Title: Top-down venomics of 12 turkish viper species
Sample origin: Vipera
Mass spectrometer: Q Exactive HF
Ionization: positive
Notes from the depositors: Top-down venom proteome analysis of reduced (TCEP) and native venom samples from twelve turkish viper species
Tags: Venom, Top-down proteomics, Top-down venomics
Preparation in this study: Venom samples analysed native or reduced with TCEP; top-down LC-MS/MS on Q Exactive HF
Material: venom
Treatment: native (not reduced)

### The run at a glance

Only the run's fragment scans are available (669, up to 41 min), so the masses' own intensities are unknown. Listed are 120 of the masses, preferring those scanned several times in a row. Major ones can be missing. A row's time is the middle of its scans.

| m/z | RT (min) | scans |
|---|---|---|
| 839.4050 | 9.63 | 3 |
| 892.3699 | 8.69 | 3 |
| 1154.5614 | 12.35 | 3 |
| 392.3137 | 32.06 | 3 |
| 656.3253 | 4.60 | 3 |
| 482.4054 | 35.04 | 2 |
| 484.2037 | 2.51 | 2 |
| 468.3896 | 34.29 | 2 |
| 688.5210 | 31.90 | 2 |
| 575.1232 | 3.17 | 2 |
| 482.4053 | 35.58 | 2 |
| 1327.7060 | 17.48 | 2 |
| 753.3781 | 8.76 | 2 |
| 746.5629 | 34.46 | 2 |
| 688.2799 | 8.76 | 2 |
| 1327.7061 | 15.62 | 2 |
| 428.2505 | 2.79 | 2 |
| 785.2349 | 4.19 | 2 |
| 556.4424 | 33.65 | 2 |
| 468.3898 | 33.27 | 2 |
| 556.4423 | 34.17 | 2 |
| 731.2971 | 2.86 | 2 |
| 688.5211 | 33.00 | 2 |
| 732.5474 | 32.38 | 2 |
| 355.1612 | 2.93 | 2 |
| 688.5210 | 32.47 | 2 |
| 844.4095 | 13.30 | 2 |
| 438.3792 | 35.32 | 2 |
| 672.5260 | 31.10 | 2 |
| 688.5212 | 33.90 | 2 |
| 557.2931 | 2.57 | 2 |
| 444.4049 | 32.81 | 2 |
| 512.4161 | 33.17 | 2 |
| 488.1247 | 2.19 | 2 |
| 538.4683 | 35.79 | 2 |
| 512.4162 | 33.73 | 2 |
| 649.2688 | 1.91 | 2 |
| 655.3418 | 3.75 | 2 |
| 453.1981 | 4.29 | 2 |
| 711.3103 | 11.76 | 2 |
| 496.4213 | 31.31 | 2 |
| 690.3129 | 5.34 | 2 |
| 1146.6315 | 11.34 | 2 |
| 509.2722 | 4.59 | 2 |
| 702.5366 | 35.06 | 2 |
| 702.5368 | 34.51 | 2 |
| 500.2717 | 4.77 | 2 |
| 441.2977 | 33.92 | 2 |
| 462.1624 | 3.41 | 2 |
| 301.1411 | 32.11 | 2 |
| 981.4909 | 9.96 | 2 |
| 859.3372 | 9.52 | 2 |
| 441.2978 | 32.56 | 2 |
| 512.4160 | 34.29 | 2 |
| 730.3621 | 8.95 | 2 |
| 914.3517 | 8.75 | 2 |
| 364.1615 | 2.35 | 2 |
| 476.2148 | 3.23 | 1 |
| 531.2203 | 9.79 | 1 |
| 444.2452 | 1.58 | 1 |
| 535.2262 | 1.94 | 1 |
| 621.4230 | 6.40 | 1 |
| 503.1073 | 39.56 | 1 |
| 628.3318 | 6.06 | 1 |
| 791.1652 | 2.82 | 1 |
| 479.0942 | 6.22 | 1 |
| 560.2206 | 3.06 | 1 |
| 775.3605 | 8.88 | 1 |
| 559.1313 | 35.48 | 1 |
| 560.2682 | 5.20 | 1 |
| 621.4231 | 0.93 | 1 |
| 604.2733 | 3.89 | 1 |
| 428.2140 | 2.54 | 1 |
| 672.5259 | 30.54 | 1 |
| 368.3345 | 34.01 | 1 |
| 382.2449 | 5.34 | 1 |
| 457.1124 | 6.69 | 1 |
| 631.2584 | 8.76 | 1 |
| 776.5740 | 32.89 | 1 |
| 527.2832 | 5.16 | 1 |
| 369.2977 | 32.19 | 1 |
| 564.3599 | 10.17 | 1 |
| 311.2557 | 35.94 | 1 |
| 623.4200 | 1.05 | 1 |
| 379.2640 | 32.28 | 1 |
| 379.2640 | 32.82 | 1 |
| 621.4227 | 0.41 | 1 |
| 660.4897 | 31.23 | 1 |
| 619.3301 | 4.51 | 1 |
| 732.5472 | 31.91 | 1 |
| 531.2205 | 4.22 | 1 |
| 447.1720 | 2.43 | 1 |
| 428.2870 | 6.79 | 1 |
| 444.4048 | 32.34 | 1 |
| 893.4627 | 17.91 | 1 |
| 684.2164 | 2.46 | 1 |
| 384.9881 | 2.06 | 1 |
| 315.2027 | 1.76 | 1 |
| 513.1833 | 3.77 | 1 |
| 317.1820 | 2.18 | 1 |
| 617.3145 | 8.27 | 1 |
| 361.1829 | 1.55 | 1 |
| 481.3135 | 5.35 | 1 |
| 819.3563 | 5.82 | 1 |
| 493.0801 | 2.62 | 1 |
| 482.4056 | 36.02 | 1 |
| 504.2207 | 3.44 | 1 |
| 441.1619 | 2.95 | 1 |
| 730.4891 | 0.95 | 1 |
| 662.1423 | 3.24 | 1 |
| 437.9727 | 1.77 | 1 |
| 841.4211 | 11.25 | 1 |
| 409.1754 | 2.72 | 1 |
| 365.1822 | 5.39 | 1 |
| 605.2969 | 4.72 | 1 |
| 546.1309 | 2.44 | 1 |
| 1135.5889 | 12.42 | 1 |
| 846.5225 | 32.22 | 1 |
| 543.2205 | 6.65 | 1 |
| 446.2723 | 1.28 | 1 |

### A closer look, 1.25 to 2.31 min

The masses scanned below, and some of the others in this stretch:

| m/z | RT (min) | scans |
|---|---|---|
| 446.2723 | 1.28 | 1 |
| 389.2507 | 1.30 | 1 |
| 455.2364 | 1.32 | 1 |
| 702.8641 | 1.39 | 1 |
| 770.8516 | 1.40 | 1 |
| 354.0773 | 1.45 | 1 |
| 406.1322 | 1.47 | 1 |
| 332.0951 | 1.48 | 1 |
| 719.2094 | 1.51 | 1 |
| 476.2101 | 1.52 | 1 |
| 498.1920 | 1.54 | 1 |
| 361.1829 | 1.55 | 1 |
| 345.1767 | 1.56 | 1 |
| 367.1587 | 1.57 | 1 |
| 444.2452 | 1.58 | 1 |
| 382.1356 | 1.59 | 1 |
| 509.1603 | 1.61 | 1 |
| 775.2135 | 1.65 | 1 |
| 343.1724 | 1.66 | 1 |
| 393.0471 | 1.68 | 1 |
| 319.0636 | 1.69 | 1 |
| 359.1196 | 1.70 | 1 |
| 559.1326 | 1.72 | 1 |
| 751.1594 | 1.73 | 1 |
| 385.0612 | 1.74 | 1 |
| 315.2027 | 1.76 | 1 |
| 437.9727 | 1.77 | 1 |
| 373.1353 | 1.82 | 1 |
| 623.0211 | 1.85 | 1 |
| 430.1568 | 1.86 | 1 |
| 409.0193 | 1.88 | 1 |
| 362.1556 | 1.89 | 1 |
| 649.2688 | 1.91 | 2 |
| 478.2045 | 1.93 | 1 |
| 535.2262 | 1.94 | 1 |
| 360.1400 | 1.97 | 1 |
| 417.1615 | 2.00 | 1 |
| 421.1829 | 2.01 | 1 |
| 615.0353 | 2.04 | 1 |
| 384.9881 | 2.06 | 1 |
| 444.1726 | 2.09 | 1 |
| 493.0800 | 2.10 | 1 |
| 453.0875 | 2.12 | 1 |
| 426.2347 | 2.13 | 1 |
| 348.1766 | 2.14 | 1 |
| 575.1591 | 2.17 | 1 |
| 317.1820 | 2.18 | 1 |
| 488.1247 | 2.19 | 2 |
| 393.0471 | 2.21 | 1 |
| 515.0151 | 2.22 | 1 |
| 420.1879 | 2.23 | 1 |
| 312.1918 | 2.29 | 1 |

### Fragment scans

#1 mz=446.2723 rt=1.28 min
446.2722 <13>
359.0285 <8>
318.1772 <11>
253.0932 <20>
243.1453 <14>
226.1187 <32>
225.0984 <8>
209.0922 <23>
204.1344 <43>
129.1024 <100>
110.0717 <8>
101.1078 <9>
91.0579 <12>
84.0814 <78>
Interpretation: C18H36N7O6+; most likely C18H35N7O6 as [M+H]+. No structure assigned. Class: Polypeptides.
Annotated peaks:
m/z 84.0814 C5H10N+
m/z 101.1078 C5H13N2+
m/z 110.0717 C5H8N3+
m/z 129.1024 C6H13N2O+
m/z 204.1344 C8H18N3O3+
m/z 209.0922 C10H13N2O3+
m/z 225.0984 C9H13N4O3+
m/z 226.1187 C10H16N3O3+
m/z 243.1453 C10H19N4O3+
m/z 318.1772 C12H24N5O5+
m/z 446.2722 C18H36N7O6+ precursor

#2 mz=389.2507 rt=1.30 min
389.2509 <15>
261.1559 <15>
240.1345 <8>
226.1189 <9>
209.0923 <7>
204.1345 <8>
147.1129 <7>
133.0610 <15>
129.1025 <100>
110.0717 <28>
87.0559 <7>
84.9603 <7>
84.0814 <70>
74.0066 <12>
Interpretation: C16H33N6O5+; most likely C16H32N6O5 as [M+H]+. No structure assigned.
Annotated peaks:
m/z 84.0814 C5H10N+
m/z 87.0559 C3H7N2O+
m/z 110.0717 C5H8N3+
m/z 129.1025 C6H13N2O+
m/z 133.0610 C4H9N2O3+
m/z 147.1129 C6H15N2O2+
m/z 204.1345 C8H18N3O3+
m/z 209.0923 C10H13N2O3+
m/z 226.1189 C10H16N3O3+
m/z 240.1345 C11H18N3O3+
m/z 261.1559 C10H21N4O4+
m/z 389.2509 C16H33N6O5+ precursor
Structure candidates for C16H32N6O5 [M+H]+, most likely first:
Lys-Asn-Lys, NCCCCC(N)C(=O)NC(CC(N)=O)C(=O)NC(CCCCN)C(=O)O (7%)
Asn-Lys-Lys, NCCCCC(NC(=O)C(CCCCN)NC(=O)C(N)CC(N)=O)C(=O)O (6%)
none of these (87%)

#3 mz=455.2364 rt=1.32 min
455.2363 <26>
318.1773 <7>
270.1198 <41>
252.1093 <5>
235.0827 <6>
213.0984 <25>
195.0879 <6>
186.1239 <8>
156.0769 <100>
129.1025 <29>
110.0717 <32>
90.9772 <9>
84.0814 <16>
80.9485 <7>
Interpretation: C18H31N8O6+; most likely C18H30N8O6 as [M+H]+. No structure assigned.
Annotated peaks:
m/z 84.0814 C5H10N+
m/z 110.0717 C5H8N3+
m/z 129.1025 C6H13N2O+
m/z 156.0769 C6H10N3O2+
m/z 186.1239 C8H16N3O2+
m/z 195.0879 C8H11N4O2+
m/z 213.0984 C8H13N4O3+
m/z 235.0827 C10H11N4O3+
m/z 252.1093 C10H14N5O3+
m/z 270.1198 C10H16N5O4+
m/z 318.1773 C12H24N5O5+
m/z 455.2363 C18H31N8O6+ precursor

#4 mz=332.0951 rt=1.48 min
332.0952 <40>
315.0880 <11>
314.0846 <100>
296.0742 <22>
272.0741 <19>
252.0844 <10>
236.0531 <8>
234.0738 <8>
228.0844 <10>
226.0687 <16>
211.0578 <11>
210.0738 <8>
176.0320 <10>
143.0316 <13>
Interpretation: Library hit: N-acetylneuraminate; C11H19NO9; [M+Na]+; CC(O)=NC1C(O)CC(O)(C(=O)O)OC1C(O)C(O)CO.
Annotated peaks:
m/z 143.0316 C4H8NaO4+
m/z 210.0738 C8H13NNaO4+
m/z 211.0578 C8H12NaO5+
m/z 226.0687 C8H13NNaO5+
m/z 228.0844 C8H15NNaO5+
m/z 252.0844 C10H15NNaO5+
m/z 272.0741 C9H15NNaO7+
m/z 314.0846 C11H17NNaO8+
m/z 332.0952 C11H19NNaO9+ precursor

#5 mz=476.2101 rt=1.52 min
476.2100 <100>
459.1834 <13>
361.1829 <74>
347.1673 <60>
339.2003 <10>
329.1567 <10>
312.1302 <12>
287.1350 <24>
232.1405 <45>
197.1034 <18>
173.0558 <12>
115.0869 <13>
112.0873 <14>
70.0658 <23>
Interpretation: C17H30N7O9+; most likely C17H29N7O9 as [M+H]+. No structure assigned.
Annotated peaks:
m/z 70.0658 C4H8N+
m/z 112.0873 C5H10N3+
m/z 115.0869 C5H11N2O+
m/z 173.0558 C6H9N2O4+
m/z 232.1405 C8H18N5O3+
m/z 339.2003 C11H27N6O6+
m/z 347.1673 C12H23N6O6+
m/z 361.1829 C13H25N6O6+
m/z 459.1834 C17H27N6O9+
m/z 476.2100 C17H30N7O9+ precursor

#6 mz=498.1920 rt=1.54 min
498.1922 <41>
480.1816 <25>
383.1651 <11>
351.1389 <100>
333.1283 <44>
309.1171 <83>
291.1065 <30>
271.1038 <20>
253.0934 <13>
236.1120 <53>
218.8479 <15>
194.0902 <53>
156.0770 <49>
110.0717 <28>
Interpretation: Appears at about the same time as scan 5, and the two masses fit one molecule, C17H29N7O9, as [M+H]+ there and [M+Na]+ here. The ion is then C17H29N7NaO9+.
Annotated peaks:
m/z 110.0717 C5H8N3+
m/z 156.0770 C6H10N3O2+
m/z 194.0902 C7H13N3NaO2+
m/z 236.1120 C8H15N5NaO2+
m/z 253.0934 C10H13N4O4+
m/z 383.1651 C13H24N6NaO6+
m/z 480.1816 C17H27N7NaO8+
m/z 498.1922 C17H29N7NaO9+ precursor

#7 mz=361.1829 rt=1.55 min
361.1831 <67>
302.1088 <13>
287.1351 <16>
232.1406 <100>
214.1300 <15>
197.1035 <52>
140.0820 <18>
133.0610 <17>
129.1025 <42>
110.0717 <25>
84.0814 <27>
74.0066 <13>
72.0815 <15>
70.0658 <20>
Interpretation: Mass differences fit C5H7NO3 to 232.1406. Low-mass fragments fit 140.0820 C6H10N3O+, 129.1025 C6H13N2O+, 110.0717 C5H8N3+, 84.0814 C5H10N+, 72.0815 C4H10N+, 70.0658 C4H8N+. Commonly read as 110.0717 (histidine immonium), 84.0814 (lysine or pipecolate immonium), 70.0658 (proline immonium), though other structures fit. Candidate ion formulas, none certain: C13H25N6O6+ 0.30.

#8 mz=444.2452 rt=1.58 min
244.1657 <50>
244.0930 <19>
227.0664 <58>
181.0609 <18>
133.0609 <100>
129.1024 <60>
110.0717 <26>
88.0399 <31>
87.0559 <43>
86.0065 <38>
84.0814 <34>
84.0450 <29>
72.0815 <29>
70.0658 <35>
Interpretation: Tentative composition C19H34N5O7+.
Annotated peaks:
m/z 70.0658 C4H8N+
m/z 72.0815 C4H10N+
m/z 84.0450 C4H6NO+
m/z 84.0814 C5H10N+
m/z 87.0559 C3H7N2O+
m/z 88.0399 C3H6NO2+
m/z 110.0717 C5H8N3+
m/z 129.1024 C6H13N2O+
m/z 133.0609 C4H9N2O3+
m/z 181.0609 C8H9N2O3+
m/z 227.0664 C9H11N2O5+
m/z 244.0930 C9H14N3O5+
m/z 244.1657 C11H22N3O3+

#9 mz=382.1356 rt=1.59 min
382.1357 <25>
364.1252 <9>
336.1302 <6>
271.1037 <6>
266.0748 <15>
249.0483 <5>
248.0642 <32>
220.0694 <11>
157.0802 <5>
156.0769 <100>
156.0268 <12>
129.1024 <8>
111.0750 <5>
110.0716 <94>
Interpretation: C15H20N5O7+; most likely C15H19N5O7 as [M+H]+. No structure assigned.
Annotated peaks:
m/z 110.0716 C5H8N3+
m/z 129.1024 C6H13N2O+
m/z 156.0769 C6H10N3O2+
m/z 248.0642 C8H12N2O7+•
m/z 271.1037 C10H15N4O5+
m/z 336.1302 C14H18N5O5+
m/z 364.1252 C15H18N5O6+
m/z 382.1357 C15H20N5O7+ precursor
Structure candidates for C15H19N5O7 [M+H]+, most likely first:
O=C(O)CC(NC(=O)C1CCC(=O)N1)C(=O)NC(Cc1cnc[nH]1)C(=O)O (in silico) (12%)
none of these (88%)

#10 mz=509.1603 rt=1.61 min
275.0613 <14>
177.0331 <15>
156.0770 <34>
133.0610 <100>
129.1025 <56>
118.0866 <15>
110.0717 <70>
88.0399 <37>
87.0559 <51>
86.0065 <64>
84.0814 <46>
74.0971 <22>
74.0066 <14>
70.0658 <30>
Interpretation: Low-mass fragments fit 156.0770 C6H10N3O2+, 129.1025 C6H13N2O+, 118.0866 C5H12NO2+, 110.0717 C5H8N3+, 88.0399 C3H6NO2+, 87.0559 C3H7N2O+, 84.0814 C5H10N+, 74.0971 C4H12N+, 70.0658 C4H8N+. Commonly read as 110.0717 (histidine immonium), 84.0814 (lysine or pipecolate immonium), 70.0658 (proline immonium), though other structures fit. Candidate ion formulas, none certain: C24H25N6O5S+ 0.13.

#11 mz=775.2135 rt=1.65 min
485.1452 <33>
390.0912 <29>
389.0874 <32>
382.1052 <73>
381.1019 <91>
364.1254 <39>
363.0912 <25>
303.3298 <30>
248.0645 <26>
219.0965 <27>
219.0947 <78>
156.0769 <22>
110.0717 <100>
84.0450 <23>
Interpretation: Low-mass fragments fit 156.0769 C6H10N3O2+, 110.0717 C5H8N3+, 84.0450 C4H6NO+. Commonly read as 110.0717 (histidine immonium), 84.0450 (glutamate or glutamine fragment), though other structures fit.

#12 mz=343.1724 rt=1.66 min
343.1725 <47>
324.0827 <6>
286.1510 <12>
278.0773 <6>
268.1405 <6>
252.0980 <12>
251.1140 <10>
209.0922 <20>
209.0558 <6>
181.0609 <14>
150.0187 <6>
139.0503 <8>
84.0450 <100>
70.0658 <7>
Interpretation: Tentative composition C13H23N6O5+.
Annotated peaks:
m/z 70.0658 C4H8N+
m/z 84.0450 C4H6NO+
m/z 139.0503 C6H7N2O2+
m/z 150.0187 C7H4NO3+
m/z 181.0609 C8H9N2O3+
m/z 209.0558 C9H9N2O4+
m/z 209.0922 C10H13N2O3+
m/z 251.1140 C11H15N4O3+
m/z 252.0980 C11H14N3O4+
m/z 268.1405 C11H18N5O3+
m/z 286.1510 C11H20N5O4+
m/z 343.1725 C13H23N6O5+ precursor

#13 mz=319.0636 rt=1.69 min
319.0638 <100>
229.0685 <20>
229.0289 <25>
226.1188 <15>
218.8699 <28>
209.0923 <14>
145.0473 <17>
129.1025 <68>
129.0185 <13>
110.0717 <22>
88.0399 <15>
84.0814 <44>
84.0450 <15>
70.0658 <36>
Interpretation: Low-mass fragments fit 129.0185 C5H5O4+, 110.0717 C5H8N3+, 88.0399 C3H6NO2+, 84.0814 C5H10N+, 84.0450 C4H6NO+. Commonly read as 110.0717 (histidine immonium), 84.0814 (lysine or pipecolate immonium), 84.0450 (glutamate or glutamine fragment), though other structures fit.

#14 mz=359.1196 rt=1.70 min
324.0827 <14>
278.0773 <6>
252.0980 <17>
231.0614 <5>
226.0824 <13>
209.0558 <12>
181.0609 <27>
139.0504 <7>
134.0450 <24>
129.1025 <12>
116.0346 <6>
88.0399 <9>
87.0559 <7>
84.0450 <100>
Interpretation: C13H19N4O8+; most likely C13H18N4O8 as [M+H]+. No structure assigned. Class: Peptidomimetics.
Annotated peaks:
m/z 84.0450 C4H6NO+
m/z 87.0559 C3H7N2O+
m/z 88.0399 C3H6NO2+
m/z 116.0346 C4H6NO3+
m/z 129.1025 C6H13N2O+
m/z 134.0450 C4H8NO4+
m/z 139.0504 C6H7N2O2+
m/z 181.0609 C8H9N2O3+
m/z 209.0558 C9H9N2O4+
m/z 226.0824 C9H12N3O4+
m/z 231.0614 C8H11N2O6+
m/z 252.0980 C11H14N3O4+
m/z 278.0773 C12H12N3O5+
m/z 324.0827 C13H14N3O7+
Structure candidates for C13H18N4O8 [M+H]+, most likely first:
NC(=O)CC(NC(=O)C1CCC(=O)N1)C(=O)NC(CC(=O)O)C(=O)O (in silico) (21%)
none of these (79%)

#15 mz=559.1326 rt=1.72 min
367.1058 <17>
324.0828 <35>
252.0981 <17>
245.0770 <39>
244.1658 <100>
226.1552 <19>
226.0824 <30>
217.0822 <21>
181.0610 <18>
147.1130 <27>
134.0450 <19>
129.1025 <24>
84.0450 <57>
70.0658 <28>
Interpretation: Low-mass fragments fit 147.1130 C6H15N2O2+, 129.1025 C6H13N2O+, 84.0450 C4H6NO+. Commonly read as 84.0450 (glutamate or glutamine fragment), though other structures fit.

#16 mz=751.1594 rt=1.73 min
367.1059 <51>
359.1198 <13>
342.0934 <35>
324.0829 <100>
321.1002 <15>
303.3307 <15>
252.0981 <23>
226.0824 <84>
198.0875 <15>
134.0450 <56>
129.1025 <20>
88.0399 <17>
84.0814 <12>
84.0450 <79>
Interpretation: Low-mass fragments fit 129.1025 C6H13N2O+, 88.0399 C3H6NO2+, 84.0814 C5H10N+, 84.0450 C4H6NO+. Commonly read as 84.0450 (glutamate or glutamine fragment), though other structures fit.

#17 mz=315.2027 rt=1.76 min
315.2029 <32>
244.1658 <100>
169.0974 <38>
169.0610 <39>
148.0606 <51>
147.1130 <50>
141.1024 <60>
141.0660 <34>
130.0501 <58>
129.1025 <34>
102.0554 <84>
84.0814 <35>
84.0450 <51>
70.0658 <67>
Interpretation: [M+H]+ of C14H26N4O4; probably alanylprolyllysine, CC(N)C(=O)N1CCCC1C(=O)NC(CCCCN)C(=O)O or a near isomer.
Annotated peaks:
m/z 70.0658 C4H8N+
m/z 84.0450 C4H6NO+
m/z 84.0814 C5H10N+
m/z 102.0554 C4H8NO2+
m/z 129.1025 C6H13N2O+
m/z 130.0501 C5H8NO3+
m/z 141.0660 C6H9N2O2+
m/z 141.1024 C7H13N2O+
m/z 147.1130 C6H15N2O2+
m/z 148.0606 C5H10NO4+
m/z 169.0610 C7H9N2O3+
m/z 169.0974 C8H13N2O2+
m/z 244.1658 C11H22N3O3+
m/z 315.2029 C14H27N4O4+ precursor

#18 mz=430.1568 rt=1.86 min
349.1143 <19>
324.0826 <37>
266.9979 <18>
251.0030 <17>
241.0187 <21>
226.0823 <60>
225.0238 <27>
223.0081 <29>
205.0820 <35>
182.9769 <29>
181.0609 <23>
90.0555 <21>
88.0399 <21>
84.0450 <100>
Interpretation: Tentative composition C16H24N5O9+.
Annotated peaks:
m/z 84.0450 C4H6NO+
m/z 88.0399 C3H6NO2+
m/z 90.0555 C3H8NO2+
m/z 181.0609 C8H9N2O3+
m/z 205.0820 C7H13N2O5+
m/z 223.0081 C6H7O9+
m/z 225.0238 C6H9O9+
m/z 226.0823 C9H12N3O4+
m/z 251.0030 C5H5N3O9+•
m/z 324.0826 C13H14N3O7+
m/z 349.1143 C15H17N4O6+

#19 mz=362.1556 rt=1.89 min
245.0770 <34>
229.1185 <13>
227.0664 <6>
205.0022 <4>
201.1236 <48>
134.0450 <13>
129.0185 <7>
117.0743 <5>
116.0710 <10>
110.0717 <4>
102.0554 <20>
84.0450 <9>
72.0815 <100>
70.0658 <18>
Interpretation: C14H24N3O8+; most likely C14H23N3O8 as [M+H]+. No structure assigned.
Annotated peaks:
m/z 70.0658 C4H8N+
m/z 72.0815 C4H10N+
m/z 84.0450 C4H6NO+
m/z 102.0554 C4H8NO2+
m/z 110.0717 C5H8N3+
m/z 116.0710 C5H10NO2+
m/z 129.0185 C5H5O4+
m/z 134.0450 C4H8NO4+
m/z 201.1236 C9H17N2O3+
m/z 227.0664 C9H11N2O5+
m/z 229.1185 C10H17N2O4+
m/z 245.0770 C9H13N2O6+
Structure candidates for C14H23N3O8 [M+H]+, most likely first:
Val-Glu-Asp, CC(C)C(N)C(=O)NC(CCC(=O)O)C(=O)NC(CC(=O)O)C(=O)O (43%)
none of these (57%)

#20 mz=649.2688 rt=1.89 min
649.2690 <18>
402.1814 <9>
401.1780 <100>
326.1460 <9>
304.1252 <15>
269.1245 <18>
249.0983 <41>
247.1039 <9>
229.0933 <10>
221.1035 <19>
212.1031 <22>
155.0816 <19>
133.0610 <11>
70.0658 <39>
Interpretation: C26H37N10O10+; most likely C26H36N10O10 as [M+H]+. No structure assigned. Class: Polypeptides.
Annotated peaks:
m/z 70.0658 C4H8N+
m/z 133.0610 C4H9N2O3+
m/z 155.0816 C7H11N2O2+
m/z 212.1031 C9H14N3O3+
m/z 221.1035 C10H13N4O2+
m/z 247.1039 C8H15N4O5+
m/z 401.1780 C15H25N6O7+
m/z 649.2690 C26H37N10O10+ precursor
Structure candidates for C26H36N10O10 [M+H]+, most likely first:
O=C(O)CNC(=O)CNC(=O)CNC(=O)CNC(=O)CNC(=O)C1CCCN1C(=O)C(Cc1cnc[nH]1)NC(=O)C1CCC(=O)N1 (in silico) (14%)
none of these (86%)

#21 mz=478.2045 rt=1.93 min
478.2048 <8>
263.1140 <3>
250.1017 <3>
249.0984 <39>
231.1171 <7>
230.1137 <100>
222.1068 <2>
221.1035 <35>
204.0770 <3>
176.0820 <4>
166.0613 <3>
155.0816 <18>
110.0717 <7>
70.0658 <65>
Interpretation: C20H28N7O7+; most likely C20H27N7O7 as [M+H]+. No structure assigned.
Annotated peaks:
m/z 70.0658 C4H8N+
m/z 110.0717 C5H8N3+
m/z 155.0816 C7H11N2O2+
m/z 221.1035 C10H13N4O2+
m/z 230.1137 C9H16N3O4+
m/z 478.2048 C20H28N7O7+ precursor
Structure candidates for C20H27N7O7 [M+H]+, most likely first:
O=C(O)CNC(=O)CNC(=O)C1CCCN1C(=O)C(Cc1cnc[nH]1)NC(=O)C1CCC(=O)N1 (in silico) (18%)
none of these (82%)

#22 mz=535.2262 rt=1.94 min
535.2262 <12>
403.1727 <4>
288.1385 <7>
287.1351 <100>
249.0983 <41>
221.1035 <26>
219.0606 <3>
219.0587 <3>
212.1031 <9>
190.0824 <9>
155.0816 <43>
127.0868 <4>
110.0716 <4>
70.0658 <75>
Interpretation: C22H31N8O8+; most likely C22H30N8O8 as [M+H]+. No structure assigned. Class: Polypeptides.
Annotated peaks:
m/z 70.0658 C4H8N+
m/z 110.0716 C5H8N3+
m/z 127.0868 C6H11N2O+
m/z 155.0816 C7H11N2O2+
m/z 190.0824 C6H12N3O4+
m/z 212.1031 C9H14N3O3+
m/z 221.1035 C10H13N4O2+
m/z 287.1351 C11H19N4O5+
m/z 403.1727 C18H23N6O5+
m/z 535.2262 C22H31N8O8+ precursor
Structure candidates for C22H30N8O8 [M+H]+, most likely first:
O=C(O)CNC(=O)CNC(=O)CNC(=O)C1CCCN1C(=O)C(Cc1cnc[nH]1)NC(=O)C1CCC(=O)N1 (in silico) (12%)
none of these (88%)

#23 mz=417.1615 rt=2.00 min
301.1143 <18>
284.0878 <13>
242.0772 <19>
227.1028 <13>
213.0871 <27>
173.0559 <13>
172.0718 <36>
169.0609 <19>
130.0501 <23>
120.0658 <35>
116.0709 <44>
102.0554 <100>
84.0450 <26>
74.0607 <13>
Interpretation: Ion formula C16H25N4O9+; adduct and structure open.
Annotated peaks:
m/z 74.0607 C3H8NO+
m/z 84.0450 C4H6NO+
m/z 102.0554 C4H8NO2+
m/z 116.0709 C5H10NO2+
m/z 120.0658 C4H10NO3+
m/z 130.0501 C5H8NO3+
m/z 169.0609 C7H9N2O3+
m/z 172.0718 C6H10N3O3+
m/z 173.0559 C6H9N2O4+
m/z 213.0871 C9H13N2O4+
m/z 227.1028 C10H15N2O4+
m/z 242.0772 C9H12N3O5+
m/z 284.0878 C11H14N3O6+
m/z 301.1143 C11H17N4O6+
Structure candidates for C16H26N4O10 [M+H-H2O]+, most likely first:
CC(O)C(NC(=O)C(CCC(=O)O)NC(=O)CNC(=O)C(N)CCC(=O)O)C(=O)O (in silico) (10%)
none of these (90%)

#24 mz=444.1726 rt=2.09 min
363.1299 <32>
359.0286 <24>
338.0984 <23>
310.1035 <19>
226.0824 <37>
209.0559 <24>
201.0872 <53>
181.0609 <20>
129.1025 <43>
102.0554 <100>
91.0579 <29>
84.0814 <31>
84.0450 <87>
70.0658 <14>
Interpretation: Tentative composition C17H26N5O9+.
Annotated peaks:
m/z 70.0658 C4H8N+
m/z 84.0450 C4H6NO+
m/z 84.0814 C5H10N+
m/z 102.0554 C4H8NO2+
m/z 129.1025 C6H13N2O+
m/z 181.0609 C8H9N2O3+
m/z 201.0872 C8H13N2O4+
m/z 209.0559 C9H9N2O4+
m/z 226.0824 C9H12N3O4+
m/z 310.1035 C13H16N3O6+
m/z 338.0984 C14H16N3O7+
m/z 363.1299 C16H19N4O6+

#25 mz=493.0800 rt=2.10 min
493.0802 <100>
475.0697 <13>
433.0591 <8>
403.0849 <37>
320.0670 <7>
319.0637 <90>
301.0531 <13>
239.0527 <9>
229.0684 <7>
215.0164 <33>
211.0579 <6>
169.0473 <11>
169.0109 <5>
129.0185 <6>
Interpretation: C16H22NaO16+; most likely C16H22O16 as [M+Na]+. No structure assigned.
Annotated peaks:
m/z 129.0185 C5H5O4+
m/z 169.0109 C5H6NaO5+
m/z 169.0473 C6H10NaO4+
m/z 211.0579 C8H12NaO5+
m/z 215.0164 C6H8NaO7+
m/z 229.0684 C8H14NaO6+
m/z 239.0527 C9H12NaO6+
m/z 301.0531 C10H14NaO9+
m/z 319.0637 C10H16NaO10+
m/z 403.0849 C14H20NaO12+
m/z 433.0591 C14H18NaO14+
m/z 475.0697 C16H20NaO15+
m/z 493.0802 C16H22NaO16+ precursor
Structure candidates for C16H22O16 [M+Na]+, most likely first:
O=C(O)CC(O)(CC(=O)OCC(O)C(O)COC(=O)CC(O)(CC(=O)O)C(=O)O)C(=O)O (in silico) (18%)
O=C(O)CC(O)(CC(=O)OCC(O)C(CO)OC(=O)CC(O)(CC(=O)O)C(=O)O)C(=O)O (in silico) (3%)
none of these (79%)

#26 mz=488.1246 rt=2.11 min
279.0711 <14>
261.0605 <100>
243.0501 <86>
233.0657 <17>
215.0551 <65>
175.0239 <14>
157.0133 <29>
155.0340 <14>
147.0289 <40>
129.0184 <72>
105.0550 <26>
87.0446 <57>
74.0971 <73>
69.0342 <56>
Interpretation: Ion formula C16H26NO16+; adduct and structure open. Class: Carboxylic acids and derivatives.
Annotated peaks:
m/z 69.0342 C4H5O+
m/z 87.0446 C4H7O2+
m/z 105.0550 C4H9O3+
m/z 129.0184 C5H5O4+
m/z 147.0289 C5H7O5+
m/z 155.0340 C7H7O4+
m/z 157.0133 C6H5O5+
m/z 175.0239 C6H7O6+
m/z 215.0551 C9H11O6+
m/z 233.0657 C9H13O7+
m/z 243.0501 C10H11O7+
m/z 261.0605 C10H13O8+
m/z 279.0711 C10H15O9+

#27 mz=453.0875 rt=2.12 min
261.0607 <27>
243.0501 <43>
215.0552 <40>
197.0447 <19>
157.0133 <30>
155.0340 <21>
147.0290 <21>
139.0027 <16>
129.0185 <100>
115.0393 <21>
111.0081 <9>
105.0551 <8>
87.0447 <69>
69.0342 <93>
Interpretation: C16H21O15+; most likely C16H20O15 as [M+H]+. No structure assigned.
Annotated peaks:
m/z 69.0342 C4H5O+
m/z 87.0447 C4H7O2+
m/z 105.0551 C4H9O3+
m/z 111.0081 C5H3O3+
m/z 115.0393 C5H7O3+
m/z 129.0185 C5H5O4+
m/z 147.0290 C5H7O5+
m/z 155.0340 C7H7O4+
m/z 157.0133 C6H5O5+
m/z 197.0447 C9H9O5+
m/z 215.0552 C9H11O6+
m/z 243.0501 C10H11O7+
m/z 261.0607 C10H13O8+

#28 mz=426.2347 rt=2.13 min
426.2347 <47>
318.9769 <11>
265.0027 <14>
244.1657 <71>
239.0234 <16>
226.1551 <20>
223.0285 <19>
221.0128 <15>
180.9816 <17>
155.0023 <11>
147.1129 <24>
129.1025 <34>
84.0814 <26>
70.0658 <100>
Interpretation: C19H32N5O6+; most likely C19H31N5O6 as [M+H]+. No structure assigned.
Annotated peaks:
m/z 70.0658 C4H8N+
m/z 84.0814 C5H10N+
m/z 129.1025 C6H13N2O+
m/z 147.1129 C6H15N2O2+
m/z 226.1551 C11H20N3O2+
m/z 244.1657 C11H22N3O3+
m/z 426.2347 C19H32N5O6+ precursor

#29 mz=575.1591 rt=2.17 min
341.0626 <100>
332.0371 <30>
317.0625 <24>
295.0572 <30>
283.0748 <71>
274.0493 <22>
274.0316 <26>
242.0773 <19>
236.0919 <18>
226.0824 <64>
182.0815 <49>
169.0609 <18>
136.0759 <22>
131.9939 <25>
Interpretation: Low-mass fragments fit 169.0609 C7H9N2O3+, 136.0759 C8H10NO+. Commonly read as 136.0759 (tyrosine immonium), though other structures fit.

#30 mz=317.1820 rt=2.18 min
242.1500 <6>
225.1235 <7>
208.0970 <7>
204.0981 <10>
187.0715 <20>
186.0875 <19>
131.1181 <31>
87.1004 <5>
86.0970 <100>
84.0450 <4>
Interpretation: C13H25N4O5+; most likely C13H24N4O5 as [M+H]+. No structure assigned. Class: Polypeptides.
Annotated peaks:
m/z 84.0450 C4H6NO+
m/z 86.0970 C5H12N+
m/z 131.1181 C6H15N2O+
m/z 186.0875 C7H12N3O3+
m/z 187.0715 C7H11N2O4+
m/z 204.0981 C7H14N3O4+
m/z 208.0970 C11H14NO3+
m/z 225.1235 C11H17N2O3+
m/z 242.1500 C11H20N3O3+

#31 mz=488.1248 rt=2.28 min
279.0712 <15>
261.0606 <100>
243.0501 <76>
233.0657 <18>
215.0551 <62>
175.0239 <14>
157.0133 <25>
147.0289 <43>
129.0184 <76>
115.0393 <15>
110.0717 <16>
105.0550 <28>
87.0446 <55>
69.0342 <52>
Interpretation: C16H26NO16+; most likely C16H22O16 as [M+NH4]+. No structure assigned. Class: Carboxylic acids and derivatives.
Annotated peaks:
m/z 69.0342 C4H5O+
m/z 87.0446 C4H7O2+
m/z 105.0550 C4H9O3+
m/z 115.0393 C5H7O3+
m/z 129.0184 C5H5O4+
m/z 147.0289 C5H7O5+
m/z 157.0133 C6H5O5+
m/z 175.0239 C6H7O6+
m/z 215.0551 C9H11O6+
m/z 233.0657 C9H13O7+
m/z 243.0501 C10H11O7+
m/z 261.0606 C10H13O8+
m/z 279.0712 C10H15O9+
Structure candidates for C16H22O16 [M+NH4]+, most likely first:
O=C(O)CC(O)(CC(=O)OCC(O)C(O)COC(=O)CC(O)(CC(=O)O)C(=O)O)C(=O)O (in silico) (13%)
none of these (87%)

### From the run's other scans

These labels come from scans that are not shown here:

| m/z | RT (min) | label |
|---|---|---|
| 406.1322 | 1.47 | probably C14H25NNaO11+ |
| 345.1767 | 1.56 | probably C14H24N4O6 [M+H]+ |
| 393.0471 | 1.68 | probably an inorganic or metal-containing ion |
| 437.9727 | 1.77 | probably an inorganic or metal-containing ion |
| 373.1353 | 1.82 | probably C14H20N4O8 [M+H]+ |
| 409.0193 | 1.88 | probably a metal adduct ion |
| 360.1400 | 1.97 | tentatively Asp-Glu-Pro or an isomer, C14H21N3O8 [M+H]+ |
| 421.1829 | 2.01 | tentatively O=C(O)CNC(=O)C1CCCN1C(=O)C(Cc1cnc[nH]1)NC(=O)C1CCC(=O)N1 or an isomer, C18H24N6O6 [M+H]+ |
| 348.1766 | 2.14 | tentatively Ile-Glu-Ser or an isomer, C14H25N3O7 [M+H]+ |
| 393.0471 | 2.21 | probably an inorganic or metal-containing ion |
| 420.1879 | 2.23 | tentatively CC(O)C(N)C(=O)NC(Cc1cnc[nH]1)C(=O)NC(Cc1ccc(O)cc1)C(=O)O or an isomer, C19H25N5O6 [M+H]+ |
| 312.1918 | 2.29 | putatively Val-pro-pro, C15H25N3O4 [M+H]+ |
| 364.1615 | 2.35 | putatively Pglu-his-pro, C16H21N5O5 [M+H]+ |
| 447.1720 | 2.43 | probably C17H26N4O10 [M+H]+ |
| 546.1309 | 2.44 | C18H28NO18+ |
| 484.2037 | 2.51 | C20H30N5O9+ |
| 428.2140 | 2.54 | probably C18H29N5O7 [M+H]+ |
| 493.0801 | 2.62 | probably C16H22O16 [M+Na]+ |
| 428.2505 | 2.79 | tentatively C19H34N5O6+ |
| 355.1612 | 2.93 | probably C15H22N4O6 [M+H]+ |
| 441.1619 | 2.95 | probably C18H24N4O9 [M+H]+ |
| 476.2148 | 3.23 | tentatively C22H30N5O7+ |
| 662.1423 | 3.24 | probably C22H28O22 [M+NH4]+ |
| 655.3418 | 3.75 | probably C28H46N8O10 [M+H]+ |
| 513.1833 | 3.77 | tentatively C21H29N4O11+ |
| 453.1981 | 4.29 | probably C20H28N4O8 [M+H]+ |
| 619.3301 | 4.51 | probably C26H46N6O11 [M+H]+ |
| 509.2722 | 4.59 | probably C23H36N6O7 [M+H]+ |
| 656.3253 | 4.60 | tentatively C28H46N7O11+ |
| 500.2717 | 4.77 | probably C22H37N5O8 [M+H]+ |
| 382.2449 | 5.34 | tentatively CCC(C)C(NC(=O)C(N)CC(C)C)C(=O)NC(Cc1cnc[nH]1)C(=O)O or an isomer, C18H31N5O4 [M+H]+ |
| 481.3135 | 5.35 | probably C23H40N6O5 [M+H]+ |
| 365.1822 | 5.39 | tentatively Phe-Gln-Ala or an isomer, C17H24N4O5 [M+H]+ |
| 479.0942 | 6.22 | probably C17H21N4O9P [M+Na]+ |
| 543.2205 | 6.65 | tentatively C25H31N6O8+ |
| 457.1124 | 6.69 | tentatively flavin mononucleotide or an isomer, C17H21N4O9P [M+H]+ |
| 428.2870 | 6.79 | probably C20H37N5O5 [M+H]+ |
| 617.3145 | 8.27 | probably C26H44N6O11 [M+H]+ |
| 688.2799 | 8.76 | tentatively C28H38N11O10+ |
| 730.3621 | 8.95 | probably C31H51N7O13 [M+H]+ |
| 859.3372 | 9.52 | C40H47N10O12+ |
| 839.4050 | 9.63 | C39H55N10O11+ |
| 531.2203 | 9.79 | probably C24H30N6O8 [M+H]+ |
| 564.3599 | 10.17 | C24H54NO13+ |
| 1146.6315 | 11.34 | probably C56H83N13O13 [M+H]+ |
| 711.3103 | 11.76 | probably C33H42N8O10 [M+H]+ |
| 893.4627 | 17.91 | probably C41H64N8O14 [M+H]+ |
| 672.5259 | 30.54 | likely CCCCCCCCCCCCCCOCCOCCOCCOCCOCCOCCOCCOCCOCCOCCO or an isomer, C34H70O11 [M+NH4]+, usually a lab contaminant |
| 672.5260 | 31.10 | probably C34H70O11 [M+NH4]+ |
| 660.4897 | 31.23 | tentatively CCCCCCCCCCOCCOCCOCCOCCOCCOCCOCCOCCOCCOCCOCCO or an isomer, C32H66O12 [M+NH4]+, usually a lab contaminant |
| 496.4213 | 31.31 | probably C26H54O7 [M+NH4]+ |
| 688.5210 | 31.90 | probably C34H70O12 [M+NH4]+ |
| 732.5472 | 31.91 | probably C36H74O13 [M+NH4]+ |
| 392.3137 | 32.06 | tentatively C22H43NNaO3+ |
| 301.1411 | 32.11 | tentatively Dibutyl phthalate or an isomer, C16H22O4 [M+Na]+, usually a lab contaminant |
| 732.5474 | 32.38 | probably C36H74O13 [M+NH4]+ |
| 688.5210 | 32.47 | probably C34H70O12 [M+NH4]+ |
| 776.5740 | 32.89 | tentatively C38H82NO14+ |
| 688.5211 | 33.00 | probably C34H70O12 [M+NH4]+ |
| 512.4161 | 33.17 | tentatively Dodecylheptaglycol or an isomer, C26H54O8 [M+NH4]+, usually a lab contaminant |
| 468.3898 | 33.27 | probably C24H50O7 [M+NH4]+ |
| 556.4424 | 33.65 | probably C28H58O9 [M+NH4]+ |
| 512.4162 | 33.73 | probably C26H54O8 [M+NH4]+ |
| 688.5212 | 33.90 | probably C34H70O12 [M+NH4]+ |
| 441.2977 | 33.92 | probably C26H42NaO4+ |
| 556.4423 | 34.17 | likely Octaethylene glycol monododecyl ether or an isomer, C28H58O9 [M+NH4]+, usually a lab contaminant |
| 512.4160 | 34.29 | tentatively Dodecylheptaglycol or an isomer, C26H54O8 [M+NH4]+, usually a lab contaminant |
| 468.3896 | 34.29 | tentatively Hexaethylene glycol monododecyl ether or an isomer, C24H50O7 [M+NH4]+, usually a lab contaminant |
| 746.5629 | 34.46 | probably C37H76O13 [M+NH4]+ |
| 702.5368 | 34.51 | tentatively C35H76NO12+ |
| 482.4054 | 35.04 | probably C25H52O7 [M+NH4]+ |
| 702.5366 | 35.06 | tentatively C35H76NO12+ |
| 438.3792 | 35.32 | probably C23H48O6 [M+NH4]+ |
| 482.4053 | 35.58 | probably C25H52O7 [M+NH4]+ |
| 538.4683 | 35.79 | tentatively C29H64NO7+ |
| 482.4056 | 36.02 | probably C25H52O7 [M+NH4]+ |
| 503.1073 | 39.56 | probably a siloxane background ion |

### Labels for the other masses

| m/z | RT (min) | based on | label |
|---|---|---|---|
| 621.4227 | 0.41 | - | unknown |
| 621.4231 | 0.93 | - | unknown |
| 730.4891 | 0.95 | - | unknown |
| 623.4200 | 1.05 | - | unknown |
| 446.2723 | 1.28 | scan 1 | probably C18H35N7O6 [M+H]+ |
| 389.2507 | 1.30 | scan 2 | probably C16H32N6O5 [M+H]+ |
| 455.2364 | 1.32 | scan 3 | probably C18H30N8O6 [M+H]+ |
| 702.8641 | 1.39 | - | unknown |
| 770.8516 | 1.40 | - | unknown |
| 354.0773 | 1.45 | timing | probably [M+2Na-H]+ of the molecule that gives 332.0951 (putatively N-acetylneuraminate) |
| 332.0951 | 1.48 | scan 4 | putatively N-acetylneuraminate, C11H19NO9 [M+Na]+ |
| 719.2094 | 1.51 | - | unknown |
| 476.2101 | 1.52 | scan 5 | probably C17H29N7O9 [M+H]+ |
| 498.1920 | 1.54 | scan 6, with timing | probably [M+Na]+ of the molecule that gives 476.2101 (C17H29N7O9) |
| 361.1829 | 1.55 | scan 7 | unknown |
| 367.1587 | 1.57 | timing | probably [M+Na]+ of the molecule that gives 345.1767 (C14H24N4O6) |
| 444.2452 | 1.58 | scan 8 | tentatively C19H34N5O7+ |
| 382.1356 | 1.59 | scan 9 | probably C15H19N5O7 [M+H]+ |
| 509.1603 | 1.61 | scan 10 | unknown |
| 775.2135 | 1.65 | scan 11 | unknown |
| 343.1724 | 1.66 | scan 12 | tentatively C13H23N6O5+ |
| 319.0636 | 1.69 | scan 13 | unknown |
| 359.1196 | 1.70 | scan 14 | probably C13H18N4O8 [M+H]+ |
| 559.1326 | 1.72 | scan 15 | unknown |
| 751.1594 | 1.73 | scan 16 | unknown |
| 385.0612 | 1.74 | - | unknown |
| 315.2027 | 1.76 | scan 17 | likely alanylprolyllysine or an isomer, C14H26N4O4 [M+H]+ |
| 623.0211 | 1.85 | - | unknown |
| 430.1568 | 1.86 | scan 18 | tentatively C16H24N5O9+ |
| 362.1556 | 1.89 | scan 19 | probably C14H23N3O8 [M+H]+ |
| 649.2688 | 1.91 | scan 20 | probably C26H36N10O10 [M+H]+ |
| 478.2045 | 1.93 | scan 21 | probably C20H27N7O7 [M+H]+ |
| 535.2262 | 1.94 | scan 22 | probably C22H30N8O8 [M+H]+ |
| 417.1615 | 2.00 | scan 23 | C16H25N4O9+ |
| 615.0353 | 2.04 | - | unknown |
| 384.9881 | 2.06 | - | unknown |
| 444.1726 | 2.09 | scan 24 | tentatively C17H26N5O9+ |
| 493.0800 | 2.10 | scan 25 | probably C16H22O16 [M+Na]+ |
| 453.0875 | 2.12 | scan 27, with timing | probably [M+H-H2O]+ of the molecule that gives 488.1247 (C16H22O16) |
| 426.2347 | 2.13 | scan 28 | probably C19H31N5O6 [M+H]+ |
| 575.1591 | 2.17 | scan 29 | unknown |
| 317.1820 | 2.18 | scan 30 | probably C13H24N4O5 [M+H]+ |
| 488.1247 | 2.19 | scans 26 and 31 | probably C16H22O16 [M+NH4]+ |
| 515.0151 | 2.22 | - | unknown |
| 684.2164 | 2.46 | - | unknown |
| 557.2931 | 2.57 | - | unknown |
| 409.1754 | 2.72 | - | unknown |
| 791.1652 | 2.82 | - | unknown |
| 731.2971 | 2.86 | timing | probably [2M+Na]+ of the molecule that gives 355.1612 (C15H22N4O6) |
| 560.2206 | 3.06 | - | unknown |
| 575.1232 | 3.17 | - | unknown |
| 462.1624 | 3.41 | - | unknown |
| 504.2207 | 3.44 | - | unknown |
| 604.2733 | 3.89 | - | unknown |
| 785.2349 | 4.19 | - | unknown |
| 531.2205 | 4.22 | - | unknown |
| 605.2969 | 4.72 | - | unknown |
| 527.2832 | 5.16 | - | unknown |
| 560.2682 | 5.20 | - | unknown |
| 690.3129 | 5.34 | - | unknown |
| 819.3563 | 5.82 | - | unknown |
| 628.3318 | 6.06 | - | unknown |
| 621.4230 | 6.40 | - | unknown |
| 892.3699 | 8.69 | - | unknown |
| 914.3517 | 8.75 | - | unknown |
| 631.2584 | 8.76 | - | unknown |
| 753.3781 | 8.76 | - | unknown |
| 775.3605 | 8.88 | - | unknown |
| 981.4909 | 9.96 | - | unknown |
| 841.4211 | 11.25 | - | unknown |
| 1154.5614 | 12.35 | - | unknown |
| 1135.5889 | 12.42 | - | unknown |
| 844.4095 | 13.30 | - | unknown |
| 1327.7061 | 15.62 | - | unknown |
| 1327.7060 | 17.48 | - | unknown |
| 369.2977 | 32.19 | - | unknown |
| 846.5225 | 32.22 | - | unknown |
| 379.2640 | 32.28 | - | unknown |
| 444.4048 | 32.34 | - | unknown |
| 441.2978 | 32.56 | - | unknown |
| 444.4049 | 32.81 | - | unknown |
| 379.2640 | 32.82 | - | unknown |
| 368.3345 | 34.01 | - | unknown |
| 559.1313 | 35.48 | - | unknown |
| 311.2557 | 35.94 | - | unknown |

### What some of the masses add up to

- At 1.48 min, 2 masses probably come from one molecule, putatively N-acetylneuraminate (C11H19NO9): 332.0951 [M+Na]+ and 354.0773 [M+2Na-H]+.
- At 1.52 min, 2 masses probably come from one molecule, C17H29N7O9: 476.2101 [M+H]+ and 498.1920 [M+Na]+.
- At 1.56 min, 2 masses probably come from one molecule, C14H24N4O6: 345.1767 [M+H]+ and 367.1587 [M+Na]+.
- At 2.19 min, 2 masses probably come from one molecule, C16H22O16: 488.1247 [M+NH4]+ and 453.0875 [M+H-H2O]+.
- At 2.93 min, 2 masses probably come from one molecule, C15H22N4O6: 355.1612 [M+H]+ and 731.2971 [2M+Na]+.